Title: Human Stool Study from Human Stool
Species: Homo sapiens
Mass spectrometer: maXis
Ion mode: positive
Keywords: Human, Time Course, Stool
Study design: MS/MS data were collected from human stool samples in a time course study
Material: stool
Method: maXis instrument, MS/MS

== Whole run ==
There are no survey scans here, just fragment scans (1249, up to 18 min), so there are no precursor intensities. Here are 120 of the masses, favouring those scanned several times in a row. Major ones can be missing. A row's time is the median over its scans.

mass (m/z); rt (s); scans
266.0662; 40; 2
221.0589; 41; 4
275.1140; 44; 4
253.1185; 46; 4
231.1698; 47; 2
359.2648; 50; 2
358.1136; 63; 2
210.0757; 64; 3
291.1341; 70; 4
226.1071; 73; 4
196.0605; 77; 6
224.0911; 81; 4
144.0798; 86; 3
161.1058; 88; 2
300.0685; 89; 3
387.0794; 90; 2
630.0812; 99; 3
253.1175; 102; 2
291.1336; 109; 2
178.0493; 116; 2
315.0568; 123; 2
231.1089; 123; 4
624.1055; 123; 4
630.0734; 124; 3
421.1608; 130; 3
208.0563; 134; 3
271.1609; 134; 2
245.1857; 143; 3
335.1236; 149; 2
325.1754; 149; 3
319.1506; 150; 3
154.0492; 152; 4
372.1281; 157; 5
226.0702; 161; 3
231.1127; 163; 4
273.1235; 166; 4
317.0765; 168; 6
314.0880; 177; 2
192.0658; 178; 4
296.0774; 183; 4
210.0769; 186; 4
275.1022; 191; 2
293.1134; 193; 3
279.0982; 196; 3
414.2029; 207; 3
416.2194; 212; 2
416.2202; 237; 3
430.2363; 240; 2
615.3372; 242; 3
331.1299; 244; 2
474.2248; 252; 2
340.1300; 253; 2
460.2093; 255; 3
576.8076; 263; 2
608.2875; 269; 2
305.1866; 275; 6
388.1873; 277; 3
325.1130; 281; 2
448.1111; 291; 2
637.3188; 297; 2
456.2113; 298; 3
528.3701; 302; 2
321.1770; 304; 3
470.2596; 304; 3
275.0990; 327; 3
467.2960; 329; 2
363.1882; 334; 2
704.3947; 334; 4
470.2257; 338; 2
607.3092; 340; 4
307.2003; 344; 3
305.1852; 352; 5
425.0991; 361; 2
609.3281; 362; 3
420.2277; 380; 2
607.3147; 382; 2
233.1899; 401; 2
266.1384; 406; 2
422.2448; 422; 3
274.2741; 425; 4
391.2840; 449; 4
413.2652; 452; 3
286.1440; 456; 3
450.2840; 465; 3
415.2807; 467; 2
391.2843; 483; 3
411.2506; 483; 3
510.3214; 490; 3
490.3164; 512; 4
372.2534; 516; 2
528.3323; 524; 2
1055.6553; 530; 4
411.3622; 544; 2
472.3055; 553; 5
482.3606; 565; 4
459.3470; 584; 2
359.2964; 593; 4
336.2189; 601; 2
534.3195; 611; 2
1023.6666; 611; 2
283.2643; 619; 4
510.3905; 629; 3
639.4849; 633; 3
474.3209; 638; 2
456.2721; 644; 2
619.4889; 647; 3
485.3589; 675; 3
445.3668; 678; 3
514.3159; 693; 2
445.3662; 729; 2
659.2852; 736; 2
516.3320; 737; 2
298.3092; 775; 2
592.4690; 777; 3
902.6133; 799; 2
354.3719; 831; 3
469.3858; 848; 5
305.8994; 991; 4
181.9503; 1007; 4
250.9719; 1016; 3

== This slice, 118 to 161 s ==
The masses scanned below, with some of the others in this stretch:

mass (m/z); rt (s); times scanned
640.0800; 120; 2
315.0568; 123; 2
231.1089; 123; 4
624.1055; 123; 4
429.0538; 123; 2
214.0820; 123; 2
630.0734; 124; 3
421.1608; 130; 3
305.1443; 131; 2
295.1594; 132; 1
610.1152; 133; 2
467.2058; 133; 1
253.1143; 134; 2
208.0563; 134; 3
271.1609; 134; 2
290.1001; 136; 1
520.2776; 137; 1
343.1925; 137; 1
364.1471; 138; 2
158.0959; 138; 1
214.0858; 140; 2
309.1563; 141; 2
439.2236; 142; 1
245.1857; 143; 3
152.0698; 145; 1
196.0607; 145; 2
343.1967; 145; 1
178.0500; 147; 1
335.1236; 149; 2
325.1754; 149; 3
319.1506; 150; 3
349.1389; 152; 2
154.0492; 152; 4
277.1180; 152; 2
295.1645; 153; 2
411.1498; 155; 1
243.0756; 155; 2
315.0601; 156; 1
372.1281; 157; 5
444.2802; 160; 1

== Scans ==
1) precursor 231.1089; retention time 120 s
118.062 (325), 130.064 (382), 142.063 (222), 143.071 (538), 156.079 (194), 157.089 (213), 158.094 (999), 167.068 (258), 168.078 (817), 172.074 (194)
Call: Tentative formulas, best first: C8H15N4O4+, score 0.34.

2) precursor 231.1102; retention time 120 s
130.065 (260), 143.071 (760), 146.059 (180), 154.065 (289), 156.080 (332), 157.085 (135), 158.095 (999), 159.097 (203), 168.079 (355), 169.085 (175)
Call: [M+H]+ of C13H14N2O2, probably Tetrahydroharman-3-carboxylic acid, CC1NC(C(=O)O)Cc2c1[nH]c1ccccc21.
Assigned peaks: m/z 168.079 C12H10N+; m/z 158.095 C11H12N+; m/z 156.080 C11H10N+; m/z 154.065 C11H8N+; m/z 146.059 C9H8NO+; m/z 130.065 C9H8N+ indolylmethyl (quinolinium)
Structure candidates for C13H14N2O2 [M+H]+, most likely first: Tetrahydroharman-3-carboxylic acid, CC1NC(C(=O)O)Cc2c1[nH]c1ccccc21: 0.71; CC1c2c([nH]c3ccccc23)CNC1C(=O)O: 0.04; something else: 0.25

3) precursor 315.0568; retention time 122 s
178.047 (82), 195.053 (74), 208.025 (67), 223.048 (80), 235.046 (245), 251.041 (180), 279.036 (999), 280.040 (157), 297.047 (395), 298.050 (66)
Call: Ion C15H11N2O6+, likely [M+H]+ of C15H10N2O6; structure open.

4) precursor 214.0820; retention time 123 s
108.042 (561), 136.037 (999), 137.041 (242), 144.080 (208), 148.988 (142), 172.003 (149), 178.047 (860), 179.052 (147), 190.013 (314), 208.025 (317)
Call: Comes out with scan 2, and the two masses fit one molecule, C13H14N2O2, as [M+H]+ there and [M+H-NH3]+ here. From this scan alone: Precursor loses C6H6 to 136.037.

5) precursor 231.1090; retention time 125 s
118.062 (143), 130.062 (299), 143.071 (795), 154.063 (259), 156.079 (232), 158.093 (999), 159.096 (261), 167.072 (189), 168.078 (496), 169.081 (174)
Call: Tentative formulas, best first: C8H15N4O4+, score 0.69. If right, neutral C8H14N4O4, [M+H]+.

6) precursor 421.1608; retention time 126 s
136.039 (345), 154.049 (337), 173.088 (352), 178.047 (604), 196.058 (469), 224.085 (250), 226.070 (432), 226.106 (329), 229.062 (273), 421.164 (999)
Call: Tentative formulas, best first: C17H29N2O8S+, score 0.10.

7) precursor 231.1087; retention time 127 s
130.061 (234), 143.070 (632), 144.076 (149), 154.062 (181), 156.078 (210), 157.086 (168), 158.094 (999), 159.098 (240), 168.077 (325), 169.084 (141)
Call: Precursor ion composition C8H15N4O4+; no structure assigned.
Assigned peaks: m/z 168.077 C7H10N3O2+; m/z 154.062 C6H8N3O2+; m/z 144.076 C5H10N3O2+; m/z 130.061 C4H8N3O2+

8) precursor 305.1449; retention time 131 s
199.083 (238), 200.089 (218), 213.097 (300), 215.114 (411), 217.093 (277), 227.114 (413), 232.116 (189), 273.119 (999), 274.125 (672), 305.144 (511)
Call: Tentative formulas, best first: C11H21N4O6+, score 0.67. If right, neutral C11H20N4O6, [M+H]+. If C11H21N4O6+: assigned ions: 273.119 C10H17N4O5+, 232.116 C10H18NO5+, 227.114 C9H15N4O3+, 217.093 C7H13N4O4+, 215.114 C8H15N4O3+, 213.097 C8H13N4O3+, 199.083 C7H11N4O3+. Precursor loses CH4O to 273.119.

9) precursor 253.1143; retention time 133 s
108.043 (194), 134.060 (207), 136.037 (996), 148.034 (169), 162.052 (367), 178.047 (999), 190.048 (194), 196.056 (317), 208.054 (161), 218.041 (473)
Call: Precursor loses C3H9NO2 to 162.052.

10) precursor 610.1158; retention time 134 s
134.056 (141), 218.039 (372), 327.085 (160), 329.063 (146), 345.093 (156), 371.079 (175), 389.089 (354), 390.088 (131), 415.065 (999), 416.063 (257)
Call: Tentative formulas, best first: C29H24NO14+, score 0.13.

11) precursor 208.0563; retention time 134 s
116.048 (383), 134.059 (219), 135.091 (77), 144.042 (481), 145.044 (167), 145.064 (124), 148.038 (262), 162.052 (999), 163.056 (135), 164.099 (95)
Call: Precursor loses CH2O2 to 162.052, CH2O2 + H2O to 144.042.

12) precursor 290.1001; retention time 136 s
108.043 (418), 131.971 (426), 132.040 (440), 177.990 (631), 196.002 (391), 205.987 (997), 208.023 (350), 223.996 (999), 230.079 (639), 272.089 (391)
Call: Tentative composition C15H16NO5+. A better scan would help confirm this. Much of the strong signal is not assigned to this ion.

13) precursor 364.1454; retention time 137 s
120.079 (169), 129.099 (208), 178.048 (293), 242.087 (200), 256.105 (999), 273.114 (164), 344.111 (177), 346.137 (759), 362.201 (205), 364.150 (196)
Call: Tentative composition C21H19FN3O2+.
Assigned peaks: m/z 346.137 C21H17FN3O+; m/z 256.105 C14H14N3O2+; m/z 120.079 C8H10N+

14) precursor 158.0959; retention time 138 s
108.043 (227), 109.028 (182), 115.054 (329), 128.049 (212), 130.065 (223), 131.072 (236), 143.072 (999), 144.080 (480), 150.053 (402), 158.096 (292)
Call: Ion C11H12N+, likely [M+H]+ of C11H11N; structure open.

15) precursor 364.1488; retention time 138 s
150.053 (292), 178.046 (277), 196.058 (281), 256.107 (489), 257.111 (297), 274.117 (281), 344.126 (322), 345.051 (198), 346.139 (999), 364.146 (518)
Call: Tentative formulas, best first: C17H22N3O6+, score 0.69. If right, neutral C17H21N3O6, [M+H]+. If C17H22N3O6+: peaks explained: 346.139 C17H20N3O5+, 274.117 C14H16N3O3+, 257.111 C11H17N2O5+, 256.107 C14H14N3O2+, 178.046 C4H8N3O5+. Precursor loses H2O to 346.139.

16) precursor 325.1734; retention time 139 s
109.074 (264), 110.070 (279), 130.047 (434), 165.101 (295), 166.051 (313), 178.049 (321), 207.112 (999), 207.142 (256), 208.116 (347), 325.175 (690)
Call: Tentative composition C16H25N2O5+. A better scan would help confirm this.
Assigned peaks: m/z 325.175 C16H25N2O5+ (precursor); m/z 207.112 C11H15N2O2+; m/z 178.049 C9H8NO3+; m/z 165.101 C9H13N2O+; m/z 109.074 C6H9N2+

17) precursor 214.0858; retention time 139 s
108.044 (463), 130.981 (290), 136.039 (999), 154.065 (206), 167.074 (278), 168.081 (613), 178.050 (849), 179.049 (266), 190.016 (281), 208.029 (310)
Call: Ion C13H12NO2+, likely [M+H]+ of C13H11NO2; structure open. A better scan would help confirm this.
Assigned peaks: m/z 179.049 C13H7O+; m/z 168.081 C12H10N+; m/z 154.065 C11H8N+; m/z 136.039 C7H6NO2+; m/z 108.044 C6H6NO+
Structure candidates for C13H11NO2 [M+H]+, most likely first: 5-(1H-indol-3-yl)penta-2,4-dienoic acid, O=C(O)C=CC=Cc1c[nH]c2ccccc12: 0.07; 2-(3H-pyrrolo[1,2-a]indol-3-yl)acetic acid, O=C(O)CC1C=Cn2c1cc1ccccc12: 0.04; something else: 0.89

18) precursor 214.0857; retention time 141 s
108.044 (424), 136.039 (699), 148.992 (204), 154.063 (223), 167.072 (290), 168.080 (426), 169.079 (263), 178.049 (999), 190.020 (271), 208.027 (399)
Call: Composition C13H12NO2+; not identified further. A better scan would help confirm this. Much of the strong signal is not assigned to this ion.

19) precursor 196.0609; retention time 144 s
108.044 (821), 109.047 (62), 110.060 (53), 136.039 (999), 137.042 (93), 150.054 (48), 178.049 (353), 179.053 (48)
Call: Tentative: N-Acetyl Mesalazine (C9H9NO4, [M+H]+), CC(=O)Nc1ccc(O)c(C(=O)O)c1, or a close isomer. (Benzenoids > Benzene and substituted derivatives).
Assigned peaks: m/z 178.049 C9H8NO3+; m/z 150.054 C8H8NO2+; m/z 136.039 C7H6NO2+; m/z 110.060 C6H8NO+; m/z 108.044 C6H6NO+

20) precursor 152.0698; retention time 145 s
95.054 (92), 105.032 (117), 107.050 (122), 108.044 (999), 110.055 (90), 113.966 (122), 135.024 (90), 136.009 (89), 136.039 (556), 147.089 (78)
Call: Composition C8H10NO2+; not identified further.
Assigned peaks: m/z 136.039 C7H6NO2+; m/z 108.044 C6H6NO+; m/z 107.050 C7H7O+; m/z 105.032 C7H5O+

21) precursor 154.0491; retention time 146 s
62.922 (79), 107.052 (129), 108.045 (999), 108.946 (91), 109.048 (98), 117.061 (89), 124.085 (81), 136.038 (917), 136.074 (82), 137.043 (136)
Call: Ion C7H8NO3+, likely [M+H]+ of C7H7NO3; structure open. A better scan would help confirm this.
Assigned peaks: m/z 136.038 C7H6NO2+; m/z 108.045 C6H6NO+
Structure candidates for C7H7NO3 [M+H]+, most likely first: 5-Aminosalicylic acid, Nc1ccc(O)c(C(=O)O)c1: 0.15; O=C1C=CC(CO)=CC1=NO: 0.08; 2-Amino-5-hydroxybenzoic acid, Nc1ccc(O)cc1C(=O)O: 0.08; 3-Hydroxyanthranilic acid, Nc1c(O)cccc1C(=O)O: 0.07; 4-methyl-2-nitrophenol, Cc1ccc(O)c([N+](=O)[O-])c1: 0.05; something else: 0.57

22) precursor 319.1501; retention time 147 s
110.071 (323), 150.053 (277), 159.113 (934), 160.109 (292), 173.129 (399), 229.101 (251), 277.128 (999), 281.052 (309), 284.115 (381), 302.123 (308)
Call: Tentative composition C14H19N6O3+. A better scan would help confirm this.
Assigned peaks: m/z 302.123 C14H16N5O3+; m/z 284.115 C14H14N5O2+; m/z 277.128 C13H17N4O3+; m/z 229.101 C7H13N6O3+; m/z 159.113 C7H15N2O2+; m/z 110.071 C5H8N3+

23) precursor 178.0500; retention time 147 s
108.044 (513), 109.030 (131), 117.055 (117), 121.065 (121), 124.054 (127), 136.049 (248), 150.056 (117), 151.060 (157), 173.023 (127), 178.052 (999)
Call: Precursor loses CO to 150.056.

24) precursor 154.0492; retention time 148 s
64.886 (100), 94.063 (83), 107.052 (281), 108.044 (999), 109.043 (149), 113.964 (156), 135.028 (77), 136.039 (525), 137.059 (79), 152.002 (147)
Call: Ion C7H8NO3+, likely [M+H]+ of C7H7NO3; structure open.
Assigned peaks: m/z 136.039 C7H6NO2+; m/z 108.044 C6H6NO+
Structure candidates for C7H7NO3 [M+H]+, most likely first: 3-Hydroxyanthranilic acid, Nc1c(O)cccc1C(=O)O: 0.13; O=C1C=CC(CO)=CC1=NO: 0.03; something else: 0.84

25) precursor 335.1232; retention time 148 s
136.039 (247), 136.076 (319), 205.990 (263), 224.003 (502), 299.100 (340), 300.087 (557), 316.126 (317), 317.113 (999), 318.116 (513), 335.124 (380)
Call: Tentative composition C16H19N2O6+. A better scan would help confirm this.
Assigned peaks: m/z 335.124 C16H19N2O6+ (precursor); m/z 317.113 C16H17N2O5+; m/z 300.087 C16H14NO5+; m/z 299.100 C16H15N2O4+; m/z 136.076 C8H10NO+; m/z 136.039 C7H6NO2+

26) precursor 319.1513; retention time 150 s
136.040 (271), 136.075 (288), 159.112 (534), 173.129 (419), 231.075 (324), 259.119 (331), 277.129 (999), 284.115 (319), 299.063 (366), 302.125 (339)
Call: Tentative composition C14H19N6O3+. A better scan would help confirm this.
Assigned peaks: m/z 302.125 C14H16N5O3+; m/z 284.115 C14H14N5O2+; m/z 277.129 C13H17N4O3+; m/z 259.119 C13H15N4O2+; m/z 231.075 C12H11N2O3+; m/z 159.112 C7H15N2O2+; m/z 136.075 C8H10NO+; m/z 136.040 C7H6NO2+

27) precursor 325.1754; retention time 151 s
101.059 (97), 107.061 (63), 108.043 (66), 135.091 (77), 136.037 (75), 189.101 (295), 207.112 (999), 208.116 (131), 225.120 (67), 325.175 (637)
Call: Tentative composition C16H25N2O5+. A better scan would help confirm this.
Assigned peaks: m/z 325.175 C16H25N2O5+ (precursor); m/z 207.112 C11H15N2O2+; m/z 189.101 C11H13N2O+; m/z 135.091 C8H11N2+; m/z 108.043 C6H6NO+; m/z 107.061 C6H7N2+; m/z 101.059 C5H9O2+

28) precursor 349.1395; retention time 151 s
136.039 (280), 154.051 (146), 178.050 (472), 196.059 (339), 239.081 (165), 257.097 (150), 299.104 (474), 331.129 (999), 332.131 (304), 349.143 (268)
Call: Tentative composition C17H21N2O6+.
Assigned peaks: m/z 349.143 C17H21N2O6+ (precursor); m/z 331.129 C17H19N2O5+; m/z 299.104 C16H15N2O4+; m/z 239.081 C14H11N2O2+; m/z 196.059 C9H10NO4+; m/z 178.050 C9H8NO3+; m/z 154.051 C7H8NO3+; m/z 136.039 C7H6NO2+

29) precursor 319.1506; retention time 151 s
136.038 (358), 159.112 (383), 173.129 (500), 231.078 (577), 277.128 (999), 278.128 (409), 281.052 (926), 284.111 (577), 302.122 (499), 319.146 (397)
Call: Tentative composition C14H19N6O3+. A better scan would help confirm this.
Assigned peaks: m/z 302.122 C14H16N5O3+; m/z 284.111 C14H14N5O2+; m/z 277.128 C13H17N4O3+; m/z 231.078 C12H11N2O3+; m/z 159.112 C7H15N2O2+; m/z 136.038 C7H6NO2+

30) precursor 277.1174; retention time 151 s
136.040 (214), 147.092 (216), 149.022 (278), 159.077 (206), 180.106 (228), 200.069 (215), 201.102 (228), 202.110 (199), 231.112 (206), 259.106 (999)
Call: Ion C14H17N2O4+, likely [M+H]+ of C14H16N2O4; structure open.
Assigned peaks: m/z 259.106 C14H15N2O3+; m/z 231.112 C13H15N2O2+; m/z 201.102 C12H13N2O+; m/z 200.069 C12H10NO2+; m/z 159.077 C6H11N2O3+; m/z 149.022 C8H5O3+; m/z 147.092 C9H11N2+; m/z 136.040 C7H6NO2+

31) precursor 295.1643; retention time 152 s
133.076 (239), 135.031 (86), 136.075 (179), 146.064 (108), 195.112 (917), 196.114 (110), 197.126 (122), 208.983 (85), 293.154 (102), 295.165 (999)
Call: Likely H-Tyr-Leu-OH, CC(C)CC(NC(=O)C(N)Cc1ccc(O)cc1)C(=O)O or a close isomer (C15H22N2O4, [M+H]+). Likely class: Carboxylic acids and derivatives. A better scan would help confirm this.
Assigned peaks: m/z 295.165 C15H23N2O4+ (precursor); m/z 197.126 C10H17N2O2+; m/z 195.112 C10H15N2O2+; m/z 136.075 C8H10NO+; m/z 133.076 C8H9N2+

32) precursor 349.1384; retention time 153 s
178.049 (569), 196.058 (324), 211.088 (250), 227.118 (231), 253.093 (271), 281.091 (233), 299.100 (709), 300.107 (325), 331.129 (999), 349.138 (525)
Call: Ion C17H21N2O6+, likely [M+H]+ of C17H20N2O6; structure open.
Assigned peaks: m/z 349.138 C17H21N2O6+ (precursor); m/z 331.129 C17H19N2O5+; m/z 299.100 C16H15N2O4+; m/z 281.091 C16H13N2O3+; m/z 227.118 C14H15N2O+; m/z 211.088 C13H11N2O+; m/z 196.058 C9H10NO4+; m/z 178.049 C9H8NO3+
Structure candidates for C17H20N2O6 [M+H]+, most likely first: COC(=O)C1=C(Nc2c(C)cc(C)cc2C(=O)O)C(=O)N(CCO)C1: 0.05; COc1cc2c(cc1OC)CN1C(=O)N(CCCC(=O)O)C(=O)C1C2: 0.04; COC(=O)C1=C(Nc2c(C(=O)O)ccc(C)c2C)C(=O)N(CCO)C1: 0.04; something else: 0.87

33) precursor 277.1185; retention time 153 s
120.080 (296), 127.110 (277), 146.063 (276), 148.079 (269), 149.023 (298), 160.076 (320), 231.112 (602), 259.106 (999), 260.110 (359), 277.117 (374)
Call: Ion C14H17N2O4+, likely [M+H]+ of C14H16N2O4; structure open.
Assigned peaks: m/z 277.117 C14H17N2O4+ (precursor); m/z 259.106 C14H15N2O3+; m/z 231.112 C13H15N2O2+; m/z 160.076 C10H10NO+; m/z 149.023 C8H5O3+; m/z 120.080 C8H10N+

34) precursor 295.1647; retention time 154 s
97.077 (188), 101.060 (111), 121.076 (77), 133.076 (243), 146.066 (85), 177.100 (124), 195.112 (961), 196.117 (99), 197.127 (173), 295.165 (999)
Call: Tentative composition C15H23N2O4+.
Assigned peaks: m/z 295.165 C15H23N2O4+ (precursor); m/z 197.127 C10H17N2O2+; m/z 195.112 C10H15N2O2+; m/z 177.100 C10H13N2O+; m/z 133.076 C8H9N2+; m/z 121.076 C7H9N2+; m/z 101.060 C5H9O2+; m/z 97.077 C5H9N2+

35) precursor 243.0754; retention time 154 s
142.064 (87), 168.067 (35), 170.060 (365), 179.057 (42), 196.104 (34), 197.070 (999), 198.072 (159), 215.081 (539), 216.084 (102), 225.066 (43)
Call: Composition C13H11N2O3+; not identified further.
Assigned peaks: m/z 225.066 C13H9N2O2+; m/z 215.081 C12H11N2O2+; m/z 197.070 C12H9N2O+; m/z 170.060 C11H8NO+; m/z 142.064 C10H8N+

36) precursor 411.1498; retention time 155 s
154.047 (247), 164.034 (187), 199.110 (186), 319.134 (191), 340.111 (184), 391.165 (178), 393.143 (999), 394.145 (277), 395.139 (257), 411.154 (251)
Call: Tentative formulas, best first: C20H22F3N2O4+, score 0.83; C17H23N4O8+, score 0.14. If right, neutral C20H21F3N2O4, [M+H]+. If C20H22F3N2O4+: fragment formulas: 393.143 C20H20F3N2O3+, 319.134 C18H20FO4+.

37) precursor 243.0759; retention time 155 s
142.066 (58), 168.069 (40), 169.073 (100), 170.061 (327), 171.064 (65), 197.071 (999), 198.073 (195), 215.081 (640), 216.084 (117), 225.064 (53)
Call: Composition C13H11N2O3+; not identified further.
Assigned peaks: m/z 225.064 C13H9N2O2+; m/z 215.081 C12H11N2O2+; m/z 197.071 C12H9N2O+; m/z 170.061 C11H8NO+; m/z 142.066 C10H8N+

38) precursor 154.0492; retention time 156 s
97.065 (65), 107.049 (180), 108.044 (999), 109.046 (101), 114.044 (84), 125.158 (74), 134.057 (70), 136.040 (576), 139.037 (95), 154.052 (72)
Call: Ion C7H8NO3+, likely [M+H]+ of C7H7NO3; structure open. A better scan would help confirm this.
Assigned peaks: m/z 136.040 C7H6NO2+; m/z 108.044 C6H6NO+
Structure candidates for C7H7NO3 [M+H]+, most likely first: 5-Aminosalicylic acid, Nc1ccc(O)c(C(=O)O)c1: 0.25; O=C1C=CC(CO)=CC1=NO: 0.09; 2-Amino-5-hydroxybenzoic acid, Nc1ccc(O)cc1C(=O)O: 0.08; 3-Hydroxyanthranilic acid, Nc1c(O)cccc1C(=O)O: 0.04; 3-aminosalicylic acid, Nc1cccc(C(=O)O)c1O: 0.03; something else: 0.51

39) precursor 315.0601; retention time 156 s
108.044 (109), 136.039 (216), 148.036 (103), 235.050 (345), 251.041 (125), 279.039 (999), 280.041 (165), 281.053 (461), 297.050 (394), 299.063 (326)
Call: Tentative formulas, best first: C15H11N2O6+, score 0.54; C16H12FN2O2S+, score 0.30; C13H10F3N2O4+, score 0.13. If right, neutral C15H10N2O6, [M+H]+. If C15H11N2O6+: fragments: 297.050 C15H9N2O5+, 136.039 C7H6NO2+, 108.044 C6H6NO+. Precursor loses H2O to 297.050, 2 H2O to 279.039, CH2O2 + H2O to 251.041.

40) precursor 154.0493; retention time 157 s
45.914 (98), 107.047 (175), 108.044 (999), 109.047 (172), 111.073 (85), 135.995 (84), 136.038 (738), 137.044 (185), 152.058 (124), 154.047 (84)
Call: Ion C7H8NO3+, likely [M+H]+ of C7H7NO3; structure open. A better scan would help confirm this.
Assigned peaks: m/z 136.038 C7H6NO2+; m/z 108.044 C6H6NO+
Structure candidates for C7H7NO3 [M+H]+, most likely first: 5-Aminosalicylic acid, Nc1ccc(O)c(C(=O)O)c1: 0.15; O=C1C=CC(CO)=CC1=NO: 0.08; 2-Amino-5-hydroxybenzoic acid, Nc1ccc(O)cc1C(=O)O: 0.08; 3-Hydroxyanthranilic acid, Nc1c(O)cccc1C(=O)O: 0.07; 4-methyl-2-nitrophenol, Cc1ccc(O)c([N+](=O)[O-])c1: 0.05; something else: 0.57

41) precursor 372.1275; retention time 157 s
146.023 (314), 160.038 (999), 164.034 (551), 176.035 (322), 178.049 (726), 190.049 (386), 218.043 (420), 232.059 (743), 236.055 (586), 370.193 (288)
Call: Tentative formulas, best first: C20H22NO4S+, score 0.61. If right, neutral C20H21NO4S, [M+H]+. If C20H22NO4S+: fragment formulas: 236.055 C15H10NS+, 232.059 C12H10NO4+, 218.043 C11H8NO4+, 190.049 C10H8NO3+, 178.049 C9H8NO3+, 176.035 C9H6NO3+, 164.034 C8H6NO3+, 160.038 C9H6NO2+.

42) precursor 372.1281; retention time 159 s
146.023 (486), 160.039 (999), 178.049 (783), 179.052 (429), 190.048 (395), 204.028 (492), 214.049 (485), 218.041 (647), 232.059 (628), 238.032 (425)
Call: Tentative formulas, best first: C20H22NO4S+, score 0.15.

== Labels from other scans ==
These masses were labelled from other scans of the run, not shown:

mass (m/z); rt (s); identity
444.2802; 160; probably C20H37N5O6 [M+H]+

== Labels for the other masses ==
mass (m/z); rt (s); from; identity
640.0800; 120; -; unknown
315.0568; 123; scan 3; probably C15H10N2O6 [M+H]+
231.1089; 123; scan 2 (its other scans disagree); likely Tetrahydroharman-3-carboxylic acid, C13H14N2O2 [M+H]+
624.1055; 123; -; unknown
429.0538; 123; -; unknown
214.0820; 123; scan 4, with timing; probably [M+H-NH3]+ of the molecule that gives 231.1089 (likely Tetrahydroharman-3-carboxylic acid)
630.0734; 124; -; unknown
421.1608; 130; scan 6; unknown
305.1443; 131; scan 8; unknown
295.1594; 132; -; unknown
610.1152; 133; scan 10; unknown
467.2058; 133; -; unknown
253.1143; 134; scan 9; unknown
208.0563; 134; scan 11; unknown
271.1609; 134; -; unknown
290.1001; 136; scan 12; tentatively C15H16NO5+ (the spectrum may be mixed)
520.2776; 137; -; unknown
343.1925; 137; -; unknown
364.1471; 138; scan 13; tentatively C21H19FN3O2+
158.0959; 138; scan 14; probably C11H11N [M+H]+
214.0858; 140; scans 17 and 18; probably C13H11NO2 [M+H]+
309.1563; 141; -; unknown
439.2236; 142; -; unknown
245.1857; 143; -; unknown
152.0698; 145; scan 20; C8H10NO2+
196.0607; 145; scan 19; tentatively N-Acetyl Mesalazine or an isomer, C9H9NO4 [M+H]+
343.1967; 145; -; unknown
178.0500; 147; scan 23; unknown
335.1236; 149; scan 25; tentatively C16H19N2O6+
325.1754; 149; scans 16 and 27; tentatively C16H25N2O5+
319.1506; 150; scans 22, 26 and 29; tentatively C14H19N6O3+
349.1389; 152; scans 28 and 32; probably C17H20N2O6 [M+H]+
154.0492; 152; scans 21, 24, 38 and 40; probably C7H7NO3 [M+H]+
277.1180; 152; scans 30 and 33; probably C14H16N2O4 [M+H]+
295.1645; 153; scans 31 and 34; likely H-Tyr-Leu-OH or an isomer, C15H22N2O4 [M+H]+
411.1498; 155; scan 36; unknown
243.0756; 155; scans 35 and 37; C13H11N2O3+
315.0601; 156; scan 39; unknown
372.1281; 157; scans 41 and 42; unknown

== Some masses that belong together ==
- At 123 s, 2 masses probably come from one molecule, likely Tetrahydroharman-3-carboxylic acid (C13H14N2O2): 231.1089 [M+H]+ and 214.0820 [M+H-NH3]+.